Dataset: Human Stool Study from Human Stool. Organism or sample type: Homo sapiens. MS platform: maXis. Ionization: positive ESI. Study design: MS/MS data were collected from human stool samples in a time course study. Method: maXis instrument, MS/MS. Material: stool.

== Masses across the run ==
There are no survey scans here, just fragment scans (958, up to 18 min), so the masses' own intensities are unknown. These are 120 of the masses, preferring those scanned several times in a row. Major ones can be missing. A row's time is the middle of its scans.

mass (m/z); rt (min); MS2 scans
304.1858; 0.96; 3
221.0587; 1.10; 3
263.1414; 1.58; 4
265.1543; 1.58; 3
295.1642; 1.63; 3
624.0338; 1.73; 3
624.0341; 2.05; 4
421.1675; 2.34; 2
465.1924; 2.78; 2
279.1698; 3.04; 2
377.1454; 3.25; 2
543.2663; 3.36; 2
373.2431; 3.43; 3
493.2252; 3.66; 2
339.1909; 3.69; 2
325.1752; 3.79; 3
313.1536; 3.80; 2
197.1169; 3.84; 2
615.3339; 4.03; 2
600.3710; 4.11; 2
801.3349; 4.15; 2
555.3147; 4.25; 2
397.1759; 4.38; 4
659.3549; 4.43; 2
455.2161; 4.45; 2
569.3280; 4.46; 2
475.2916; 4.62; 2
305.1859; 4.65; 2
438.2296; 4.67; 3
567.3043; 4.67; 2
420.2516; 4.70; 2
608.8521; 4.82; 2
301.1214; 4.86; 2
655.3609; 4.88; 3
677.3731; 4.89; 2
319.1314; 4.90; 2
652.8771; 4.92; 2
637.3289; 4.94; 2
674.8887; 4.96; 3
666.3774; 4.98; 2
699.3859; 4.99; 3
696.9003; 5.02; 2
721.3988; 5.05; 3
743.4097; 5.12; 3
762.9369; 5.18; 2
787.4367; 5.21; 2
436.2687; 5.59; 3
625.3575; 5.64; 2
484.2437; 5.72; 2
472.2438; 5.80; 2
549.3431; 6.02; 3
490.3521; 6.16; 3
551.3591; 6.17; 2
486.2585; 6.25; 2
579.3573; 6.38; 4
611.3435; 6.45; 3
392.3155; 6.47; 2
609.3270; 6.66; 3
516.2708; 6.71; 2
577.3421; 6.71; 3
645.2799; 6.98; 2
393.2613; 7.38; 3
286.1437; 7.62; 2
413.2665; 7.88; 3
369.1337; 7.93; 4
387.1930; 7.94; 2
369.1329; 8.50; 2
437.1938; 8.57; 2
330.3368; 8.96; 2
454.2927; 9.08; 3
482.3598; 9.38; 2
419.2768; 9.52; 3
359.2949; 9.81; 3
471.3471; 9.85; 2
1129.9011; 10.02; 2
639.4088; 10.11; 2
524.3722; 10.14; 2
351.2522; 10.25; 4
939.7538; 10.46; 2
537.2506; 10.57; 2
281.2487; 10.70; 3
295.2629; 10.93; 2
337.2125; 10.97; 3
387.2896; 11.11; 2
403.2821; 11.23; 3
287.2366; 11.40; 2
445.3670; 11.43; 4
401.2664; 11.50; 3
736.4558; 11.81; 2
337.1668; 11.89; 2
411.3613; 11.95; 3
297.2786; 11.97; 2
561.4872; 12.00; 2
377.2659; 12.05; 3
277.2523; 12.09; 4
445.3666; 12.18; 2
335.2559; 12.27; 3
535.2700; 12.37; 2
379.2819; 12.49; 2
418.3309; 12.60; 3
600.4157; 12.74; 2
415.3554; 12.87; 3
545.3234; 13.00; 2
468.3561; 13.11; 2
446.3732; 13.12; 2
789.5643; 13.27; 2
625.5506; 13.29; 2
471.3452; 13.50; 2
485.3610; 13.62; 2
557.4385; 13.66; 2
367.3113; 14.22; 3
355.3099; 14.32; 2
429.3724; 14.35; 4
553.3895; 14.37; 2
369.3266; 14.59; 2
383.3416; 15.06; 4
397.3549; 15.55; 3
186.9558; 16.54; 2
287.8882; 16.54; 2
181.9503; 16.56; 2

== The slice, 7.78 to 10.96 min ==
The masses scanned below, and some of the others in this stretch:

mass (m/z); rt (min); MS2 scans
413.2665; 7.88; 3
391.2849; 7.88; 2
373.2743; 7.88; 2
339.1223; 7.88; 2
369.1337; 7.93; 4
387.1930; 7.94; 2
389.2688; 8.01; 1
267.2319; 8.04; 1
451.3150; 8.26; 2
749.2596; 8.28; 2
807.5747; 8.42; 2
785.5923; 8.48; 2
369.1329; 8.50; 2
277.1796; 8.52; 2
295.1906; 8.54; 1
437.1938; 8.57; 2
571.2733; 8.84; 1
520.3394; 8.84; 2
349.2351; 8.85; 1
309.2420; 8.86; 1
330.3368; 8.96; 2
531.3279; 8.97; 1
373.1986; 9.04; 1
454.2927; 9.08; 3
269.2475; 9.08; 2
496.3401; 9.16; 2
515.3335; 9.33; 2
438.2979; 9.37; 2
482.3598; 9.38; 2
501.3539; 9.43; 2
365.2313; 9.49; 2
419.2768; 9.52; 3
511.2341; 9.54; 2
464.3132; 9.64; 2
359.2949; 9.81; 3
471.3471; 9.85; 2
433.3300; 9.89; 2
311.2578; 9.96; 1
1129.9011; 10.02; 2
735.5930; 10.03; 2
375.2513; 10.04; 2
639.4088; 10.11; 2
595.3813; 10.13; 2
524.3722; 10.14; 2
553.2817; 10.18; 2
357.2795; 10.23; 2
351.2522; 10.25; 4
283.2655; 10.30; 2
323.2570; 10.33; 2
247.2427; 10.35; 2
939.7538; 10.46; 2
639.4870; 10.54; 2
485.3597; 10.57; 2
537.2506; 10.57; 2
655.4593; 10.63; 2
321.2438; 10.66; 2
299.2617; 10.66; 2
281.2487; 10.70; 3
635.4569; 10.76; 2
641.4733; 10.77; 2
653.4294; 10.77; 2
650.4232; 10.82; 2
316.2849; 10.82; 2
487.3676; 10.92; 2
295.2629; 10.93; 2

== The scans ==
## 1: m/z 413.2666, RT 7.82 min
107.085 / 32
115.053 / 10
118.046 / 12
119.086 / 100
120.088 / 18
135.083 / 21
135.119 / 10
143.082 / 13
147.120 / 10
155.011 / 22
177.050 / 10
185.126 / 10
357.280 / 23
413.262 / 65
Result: Low-mass fragments fit 143.082 C6H11N2O2+, 119.086 C9H11+, 107.085 C8H11+.

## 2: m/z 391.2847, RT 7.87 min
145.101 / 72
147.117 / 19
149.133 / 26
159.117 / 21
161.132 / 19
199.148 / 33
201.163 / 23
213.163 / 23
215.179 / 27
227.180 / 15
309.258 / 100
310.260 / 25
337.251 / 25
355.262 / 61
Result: [M+H]+ of 12-Ketolithocholic acid (C24H38O4); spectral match. CC(CCC(=O)O)C1CCC2C3CCC4CC(O)CCC4(C)C3CC(=O)C12C.
Peaks:
145.101 = C11H13+
147.117 = C11H15+
149.133 = C11H17+
159.117 = C12H15+
161.132 = C12H17+
199.148 = C15H19+ (C9H20O4 lost)
201.163 = C15H21+ (C9H18O4 lost)
213.163 = C16H21+ (C8H18O4 lost)
215.179 = C16H23+ (C8H16O4 lost)
227.180 = C17H23+ (C7H16O4 lost)
309.258 = C23H33+
337.251 = C24H33O+ (3 H2O lost)
355.262 = C24H35O2+ (2 H2O lost)

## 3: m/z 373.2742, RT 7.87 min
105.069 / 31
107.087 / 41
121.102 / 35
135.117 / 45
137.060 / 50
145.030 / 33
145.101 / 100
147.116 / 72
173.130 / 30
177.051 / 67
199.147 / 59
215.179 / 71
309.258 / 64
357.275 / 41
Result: Comes out with scan 2, and together they fit one molecule, C24H38O4, as [M+H]+ there and [M+H-H2O]+ here. So this ion is probably C24H37O3+.
Peaks:
105.069 = C8H9+
121.102 = C9H13+
135.117 = C10H15+
137.060 = C8H9O2+
145.101 = C11H13+
147.116 = C11H15+
215.179 = C16H23+ (C8H14O3 lost)
309.258 = C23H33+ (CH2O2 + H2O lost)

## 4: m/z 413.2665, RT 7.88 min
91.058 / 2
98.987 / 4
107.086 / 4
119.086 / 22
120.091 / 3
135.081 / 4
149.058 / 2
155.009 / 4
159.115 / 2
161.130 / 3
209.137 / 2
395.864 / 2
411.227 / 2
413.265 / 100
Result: Comes out with scan 2, and the two masses fit one molecule, C24H38O4, as [M+H]+ there and [M+Na]+ here. The ion is then C24H38NaO4+.
Peaks:
107.086 = C8H11+
119.086 = C9H11+
135.081 = C9H11O+
149.058 = C7H10NaO2+
413.265 = C24H38NaO4+ precursor

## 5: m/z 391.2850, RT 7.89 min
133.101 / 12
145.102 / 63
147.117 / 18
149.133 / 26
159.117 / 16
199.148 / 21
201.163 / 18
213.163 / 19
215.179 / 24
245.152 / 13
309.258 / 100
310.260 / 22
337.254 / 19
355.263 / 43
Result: [M+H]+, C24H38O4, CC(CCC(=O)O)C1CCC2C3CCC4CC(O)CCC4(C)C3CC(=O)C12C, 12-Ketolithocholic acid [level 2].
Peaks:
133.101 = C10H13+
145.102 = C11H13+
147.117 = C11H15+
149.133 = C11H17+
159.117 = C12H15+
199.148 = C15H19+ (C9H20O4 lost)
201.163 = C15H21+ (C9H18O4 lost)
213.163 = C16H21+ (C8H18O4 lost)
215.179 = C16H23+ (C8H16O4 lost)
309.258 = C23H33+
337.254 = C24H33O+ (3 H2O lost)
355.263 = C24H35O2+ (2 H2O lost)

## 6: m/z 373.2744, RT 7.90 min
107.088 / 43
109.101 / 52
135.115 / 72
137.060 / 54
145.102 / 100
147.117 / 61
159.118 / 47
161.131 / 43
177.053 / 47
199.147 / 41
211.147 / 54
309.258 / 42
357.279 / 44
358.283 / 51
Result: Elutes with scan 2, and together they fit one molecule, C24H38O4, as [M+H]+ there and [M+H-H2O]+ here. That would make the ion C24H37O3+.

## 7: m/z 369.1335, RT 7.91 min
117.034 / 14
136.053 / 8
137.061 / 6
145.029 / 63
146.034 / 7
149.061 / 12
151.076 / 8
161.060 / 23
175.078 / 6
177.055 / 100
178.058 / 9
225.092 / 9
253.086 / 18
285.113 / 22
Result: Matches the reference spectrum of curcumin. Formula C21H20O6, ion [M+H]+, structure COc1cc(C=CC(=O)CC(=O)C=Cc2ccc(O)c(OC)c2)ccc1O. The spectrum does not separate it from COc1ccc(C=CC(=O)CC(=O)C=Cc2cccc(O)c2OC)cc1O.
Peaks:
117.034 = C8H5O+
137.061 = C8H9O2+
145.029 = C9H5O2+
149.061 = C9H9O2+
151.076 = C9H11O2+
161.060 = C10H9O2+
177.055 = C10H9O3+ (C11H12O3 lost)
225.092 = C15H13O2+ (C6H8O4 lost)
253.086 = C16H13O3+ (C5H8O3 lost)
285.113 = C17H17O4+ (C4H4O2 lost)

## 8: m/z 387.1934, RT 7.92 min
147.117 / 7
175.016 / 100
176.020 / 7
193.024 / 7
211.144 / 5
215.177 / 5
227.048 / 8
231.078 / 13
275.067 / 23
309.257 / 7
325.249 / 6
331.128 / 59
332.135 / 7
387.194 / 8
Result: Best ion formula, uncertain: C21H27N2O5+. A better scan would help confirm this. Much of the strong signal is not assigned to this ion.

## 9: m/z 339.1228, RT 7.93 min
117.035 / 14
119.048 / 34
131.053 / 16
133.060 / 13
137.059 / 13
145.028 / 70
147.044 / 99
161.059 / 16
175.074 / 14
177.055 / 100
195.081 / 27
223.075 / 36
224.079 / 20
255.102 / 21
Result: [M+H]+ of C20H18O5; probably Demethoxycurcumin, COc1cc(C=CC(=O)CC(=O)C=Cc2ccc(O)cc2)ccc1O or a near isomer. A better scan would help confirm this. (p = 0.82).
Peaks:
117.035 = C8H5O+
119.048 = C8H7O+
137.059 = C8H9O2+
145.028 = C9H5O2+ (C11H14O3 lost)
147.044 = C9H7O2+ (C11H12O3 lost)
177.055 = C10H9O3+ (C10H10O2 lost)
195.081 = C14H11O+ (C6H8O4 lost)
223.075 = C15H11O2+ (C5H8O3 lost)
255.102 = C16H15O3+ (C4H4O2 lost)
Candidates for C20H18O5 [M+H]+, with the chance of each:
Demethoxycurcumin, COc1cc(C=CC(=O)CC(=O)C=Cc2ccc(O)cc2)ccc1O 24%
COc1cc(C=CC(=O)CC(=O)C=Cc2cccc(O)c2)ccc1O 14%
COc1cccc(C=CC(=O)CC(=O)C=Cc2ccc(O)cc2)c1O 9%
COc1ccc(C=CC(=O)CC(=O)C=Cc2ccc(O)cc2)cc1O 8%
COc1ccc(O)c(C=CC(=O)CC(=O)C=Cc2ccc(O)cc2)c1 6%
other 39%

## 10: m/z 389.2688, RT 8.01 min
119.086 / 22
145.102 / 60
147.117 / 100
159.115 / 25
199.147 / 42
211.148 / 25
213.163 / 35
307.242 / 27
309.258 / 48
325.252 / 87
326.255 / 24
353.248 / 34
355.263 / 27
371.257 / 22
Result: Ion formula C24H37O4+; adduct and structure open. (p = 1.00). Likely class: Steroids and steroid derivatives.
Peaks:
119.086 = C9H11+
145.102 = C11H13+
147.117 = C11H15+
211.148 = C16H19+ (C8H18O4 lost)
213.163 = C16H21+ (C8H16O4 lost)
307.242 = C23H31+
309.258 = C23H33+ (CH4O4 lost)
325.252 = C23H33O+ (CH2O2 + H2O lost)
353.248 = C24H33O2+ (2 H2O lost)
371.257 = C24H35O3+ (H2O lost)

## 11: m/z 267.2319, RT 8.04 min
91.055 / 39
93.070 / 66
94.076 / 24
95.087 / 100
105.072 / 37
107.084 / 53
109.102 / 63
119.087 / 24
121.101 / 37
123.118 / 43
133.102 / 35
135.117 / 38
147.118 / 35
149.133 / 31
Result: Best ion formula, uncertain: C17H31O2+. This ion alone may not settle the call. Much of the strong signal is not assigned to this ion.

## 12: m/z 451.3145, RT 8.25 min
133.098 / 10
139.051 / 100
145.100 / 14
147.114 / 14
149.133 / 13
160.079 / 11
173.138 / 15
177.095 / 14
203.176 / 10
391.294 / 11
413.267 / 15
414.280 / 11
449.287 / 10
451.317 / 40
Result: Precursor loses C2H4O2 to 391.294. Low-mass fragments fit 149.133 C11H17+.

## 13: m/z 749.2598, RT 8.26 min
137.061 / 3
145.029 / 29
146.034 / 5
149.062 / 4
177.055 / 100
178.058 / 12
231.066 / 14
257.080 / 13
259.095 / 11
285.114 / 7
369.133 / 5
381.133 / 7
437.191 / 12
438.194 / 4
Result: Best ion formula, uncertain: C43H41O12+. (p = 0.53).
Peaks:
145.029 = C9H5O2+
177.055 = C10H9O3+
231.066 = C13H11O4+
257.080 = C15H13O4+
285.114 = C17H17O4+
369.133 = C21H21O6+
381.133 = C22H21O6+
437.191 = C33H25O+

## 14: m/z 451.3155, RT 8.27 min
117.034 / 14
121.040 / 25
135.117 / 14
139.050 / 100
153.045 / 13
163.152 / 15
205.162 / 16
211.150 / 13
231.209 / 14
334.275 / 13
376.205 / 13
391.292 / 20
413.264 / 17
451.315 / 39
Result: Low-mass fragments fit 139.050 C6H7N2O2+, 135.117 C10H15+.

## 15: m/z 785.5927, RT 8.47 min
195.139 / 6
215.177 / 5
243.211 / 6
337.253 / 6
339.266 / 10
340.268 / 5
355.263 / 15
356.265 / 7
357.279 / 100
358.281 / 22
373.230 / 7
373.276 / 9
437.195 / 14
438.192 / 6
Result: Ion formula C48H81O8+; adduct and structure open. A better scan would help confirm this. (p = 0.96).
Peaks:
243.211 = C18H27+
337.253 = C24H33O+
355.263 = C24H35O2+
357.279 = C24H37O2+
373.276 = C24H37O3+

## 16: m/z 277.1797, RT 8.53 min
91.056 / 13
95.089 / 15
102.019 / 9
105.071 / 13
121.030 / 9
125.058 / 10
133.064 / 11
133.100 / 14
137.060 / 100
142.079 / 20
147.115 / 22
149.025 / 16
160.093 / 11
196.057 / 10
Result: Best ion formula, uncertain: C17H25O3+. (p = 0.87).
Peaks:
105.071 = C8H9+ (C9H16O3 lost)
133.064 = C9H9O+ (C8H16O2 lost)
137.060 = C8H9O2+ (C9H16O lost)

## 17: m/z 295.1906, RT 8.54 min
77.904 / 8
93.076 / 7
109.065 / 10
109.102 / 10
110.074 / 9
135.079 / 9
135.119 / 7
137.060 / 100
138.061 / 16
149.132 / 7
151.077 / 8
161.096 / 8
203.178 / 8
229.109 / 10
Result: Ion formula C17H27O4+; adduct and structure open. (p = 0.90).
Peaks:
109.065 = C7H9O+ (C10H18O3 lost)
109.102 = C8H13+ (C9H14O4 lost)
137.060 = C8H9O2+ (C9H18O2 lost)
149.132 = C11H17+ (C6H10O4 lost)
161.096 = C11H13O+ (C6H14O3 lost)

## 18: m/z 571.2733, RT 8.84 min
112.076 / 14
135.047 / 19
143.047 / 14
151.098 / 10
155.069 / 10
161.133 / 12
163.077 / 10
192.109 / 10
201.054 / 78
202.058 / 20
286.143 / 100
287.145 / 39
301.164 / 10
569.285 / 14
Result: Possibly a dimer of the ion at 286.143. Low-mass fragments fit 161.133 C12H17+, 112.076 C6H10NO+.

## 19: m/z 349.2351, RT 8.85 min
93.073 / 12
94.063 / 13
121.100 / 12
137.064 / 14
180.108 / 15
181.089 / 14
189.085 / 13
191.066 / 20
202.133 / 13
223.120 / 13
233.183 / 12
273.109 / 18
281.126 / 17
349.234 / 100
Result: Ion formula C19H34NaO4+; adduct and structure open. This ion alone may not settle the call.

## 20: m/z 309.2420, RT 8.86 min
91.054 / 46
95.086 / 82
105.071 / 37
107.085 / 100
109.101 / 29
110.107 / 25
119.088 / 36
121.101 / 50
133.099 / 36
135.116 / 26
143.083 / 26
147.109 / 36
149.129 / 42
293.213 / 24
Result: Ion formula C19H33O3+; adduct and structure open. Much of the strong signal is not assigned to this ion.

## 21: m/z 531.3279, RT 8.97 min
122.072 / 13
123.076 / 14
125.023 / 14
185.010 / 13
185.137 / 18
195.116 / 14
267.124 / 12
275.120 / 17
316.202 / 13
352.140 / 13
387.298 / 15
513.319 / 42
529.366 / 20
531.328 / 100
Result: Precursor loses H2O to 513.319.

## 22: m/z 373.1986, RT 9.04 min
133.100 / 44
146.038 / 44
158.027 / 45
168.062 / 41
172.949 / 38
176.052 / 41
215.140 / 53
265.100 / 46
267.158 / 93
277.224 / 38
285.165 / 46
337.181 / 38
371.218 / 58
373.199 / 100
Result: Best ion formula, uncertain: C20H30NaO5+. Much of the strong signal is not assigned to this ion.

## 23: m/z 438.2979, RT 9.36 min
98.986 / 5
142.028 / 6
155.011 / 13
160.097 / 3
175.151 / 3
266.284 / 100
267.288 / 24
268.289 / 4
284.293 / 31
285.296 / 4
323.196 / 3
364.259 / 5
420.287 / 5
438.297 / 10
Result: Likely formula C21H44NO6P ([M+H]+, ion C21H45NO6P+). (p = 0.94). Likely class: Glycerophospholipids.
Peaks:
155.011 = C3H8O5P+
266.284 = C18H36N+ (C3H9O6P lost)
420.287 = C21H43NO5P+ (H2O lost)
438.297 = C21H45NO6P+ precursor

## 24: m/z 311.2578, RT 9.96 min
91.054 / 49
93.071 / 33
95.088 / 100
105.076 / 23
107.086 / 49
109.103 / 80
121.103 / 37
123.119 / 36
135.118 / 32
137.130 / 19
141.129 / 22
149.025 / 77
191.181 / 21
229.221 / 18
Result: Ion formula C19H35O3+; adduct and structure open. Much of the strong signal is not assigned to this ion.

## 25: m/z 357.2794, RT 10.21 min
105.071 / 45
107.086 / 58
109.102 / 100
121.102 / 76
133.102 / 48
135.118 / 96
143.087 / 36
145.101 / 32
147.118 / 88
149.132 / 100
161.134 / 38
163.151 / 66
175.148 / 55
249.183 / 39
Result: Ion formula C24H37O2+; adduct and structure open. (p = 0.96).
Peaks:
105.071 = C8H9+
107.086 = C8H11+
109.102 = C8H13+
121.102 = C9H13+
133.102 = C10H13+
135.118 = C10H15+
145.101 = C11H13+
149.132 = C11H17+
161.134 = C12H17+ (C12H20O2 lost)
175.148 = C13H19+ (C11H18O2 lost)

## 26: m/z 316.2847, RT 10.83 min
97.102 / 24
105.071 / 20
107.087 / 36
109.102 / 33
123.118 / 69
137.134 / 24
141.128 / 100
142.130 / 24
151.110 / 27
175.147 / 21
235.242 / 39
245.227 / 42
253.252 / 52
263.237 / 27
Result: Likely formula C18H34O3 ([M+NH4]+, ion C18H38NO3+). (p = 0.95). Likely class: Fatty Acyls.
Peaks:
105.071 = C8H9+
107.087 = C8H11+
109.102 = C8H13+
123.118 = C9H15+
141.128 = C9H17O+ (C9H21NO2 lost)
235.242 = C17H31+
245.227 = C18H29+
253.252 = C17H33O+ (CH5NO2 lost)
263.237 = C18H31O+ (2 H2O + NH3 lost)
Candidates for C18H34O3 [M+NH4]+, with the chance of each:
10-Oxooctadecanoic acid, CCCCCCCCC(=O)CCCCCCCCC(=O)O 48%
9-Oxooctadecanoic acid, CCCCCCCCCC(=O)CCCCCCCC(=O)O 3%
other 49%

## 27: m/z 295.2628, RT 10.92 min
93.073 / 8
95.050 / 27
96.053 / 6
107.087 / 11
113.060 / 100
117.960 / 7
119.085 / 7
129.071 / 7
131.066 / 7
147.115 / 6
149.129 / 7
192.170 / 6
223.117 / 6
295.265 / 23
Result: Ion formula C19H35O2+; adduct and structure open. (p = 0.94).
Peaks:
95.050 = C6H7O+
113.060 = C6H9O2+ (C13H26 lost)
119.085 = C9H11+
295.265 = C19H35O2+ precursor
Candidates for C19H34O2 [M+H]+, with the chance of each:
tridecan-7-yl hexa-2,4-dienoate, CC=CC=CC(=O)OC(CCCCCC)CCCCCC 8%
[(2E)-3,7-dimethylocta-2,6-dienyl] nonanoate, CCCCCCCCC(=O)OCC=C(C)CCC=C(C)C 5%
tridecyl (E)-3-cyclopropylprop-2-enoate, CCCCCCCCCCCCCOC(=O)C=CC1CC1 4%
other 83%

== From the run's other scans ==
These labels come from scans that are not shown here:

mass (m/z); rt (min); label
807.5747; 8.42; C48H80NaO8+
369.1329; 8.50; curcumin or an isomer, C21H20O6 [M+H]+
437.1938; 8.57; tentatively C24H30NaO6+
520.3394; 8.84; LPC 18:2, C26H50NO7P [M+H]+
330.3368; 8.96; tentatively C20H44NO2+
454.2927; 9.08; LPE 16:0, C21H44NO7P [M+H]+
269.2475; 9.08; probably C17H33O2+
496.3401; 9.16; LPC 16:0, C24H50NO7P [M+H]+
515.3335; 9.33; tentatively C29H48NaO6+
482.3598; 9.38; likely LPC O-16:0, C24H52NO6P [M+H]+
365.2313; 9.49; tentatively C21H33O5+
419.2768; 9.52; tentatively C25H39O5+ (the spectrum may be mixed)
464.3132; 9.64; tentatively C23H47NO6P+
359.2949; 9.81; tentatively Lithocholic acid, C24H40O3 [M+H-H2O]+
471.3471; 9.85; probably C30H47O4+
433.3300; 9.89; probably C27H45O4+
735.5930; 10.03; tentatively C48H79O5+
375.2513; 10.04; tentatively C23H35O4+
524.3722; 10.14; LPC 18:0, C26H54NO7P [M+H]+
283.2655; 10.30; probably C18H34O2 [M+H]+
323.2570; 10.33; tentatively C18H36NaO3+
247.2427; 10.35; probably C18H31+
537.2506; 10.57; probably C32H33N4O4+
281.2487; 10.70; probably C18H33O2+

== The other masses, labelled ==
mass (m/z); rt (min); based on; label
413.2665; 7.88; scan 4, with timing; probably [M+Na]+ of the molecule that gives 391.2849 (putatively 12-Ketolithocholic acid)
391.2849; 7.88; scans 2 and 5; putatively 12-Ketolithocholic acid, C24H38O4 [M+H]+
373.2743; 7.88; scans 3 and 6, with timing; probably [M+H-H2O]+ of the molecule that gives 391.2849 (putatively 12-Ketolithocholic acid)
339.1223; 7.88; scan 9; likely Demethoxycurcumin or an isomer, C20H18O5 [M+H]+
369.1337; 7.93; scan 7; putatively curcumin or an isomer, C21H20O6 [M+H]+
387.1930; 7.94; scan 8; tentatively C21H27N2O5+ (the spectrum may be mixed)
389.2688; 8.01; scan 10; C24H37O4+
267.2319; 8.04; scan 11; tentatively C17H31O2+ (the spectrum may be mixed)
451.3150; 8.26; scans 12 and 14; unknown
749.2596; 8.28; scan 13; tentatively C43H41O12+
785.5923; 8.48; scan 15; probably C48H81O8+
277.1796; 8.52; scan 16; tentatively C17H25O3+
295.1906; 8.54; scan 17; C17H27O4+
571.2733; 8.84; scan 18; unknown
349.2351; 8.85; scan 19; probably C19H34NaO4+
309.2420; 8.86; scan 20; probably C19H33O3+ (the spectrum may be mixed)
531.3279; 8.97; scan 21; unknown
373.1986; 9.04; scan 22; tentatively C20H30NaO5+ (the spectrum may be mixed)
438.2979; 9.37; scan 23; probably C21H44NO6P [M+H]+
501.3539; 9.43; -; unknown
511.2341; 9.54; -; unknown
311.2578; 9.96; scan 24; probably C19H35O3+ (the spectrum may be mixed)
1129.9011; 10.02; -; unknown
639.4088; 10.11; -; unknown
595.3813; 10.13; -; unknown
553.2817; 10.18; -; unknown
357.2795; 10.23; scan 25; C24H37O2+
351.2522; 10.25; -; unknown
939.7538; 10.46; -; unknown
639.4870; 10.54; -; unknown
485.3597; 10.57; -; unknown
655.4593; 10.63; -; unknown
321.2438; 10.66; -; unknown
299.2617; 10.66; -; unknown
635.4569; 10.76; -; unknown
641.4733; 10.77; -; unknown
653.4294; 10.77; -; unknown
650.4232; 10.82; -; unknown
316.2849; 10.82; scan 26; probably C18H34O3 [M+NH4]+
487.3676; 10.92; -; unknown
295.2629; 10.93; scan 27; C19H35O2+

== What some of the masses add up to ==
- At 7.88 min, 3 masses probably come from one molecule, putatively 12-Ketolithocholic acid (C24H38O4): 391.2849 [M+H]+, 413.2665 [M+Na]+ and 373.2743 [M+H-H2O]+.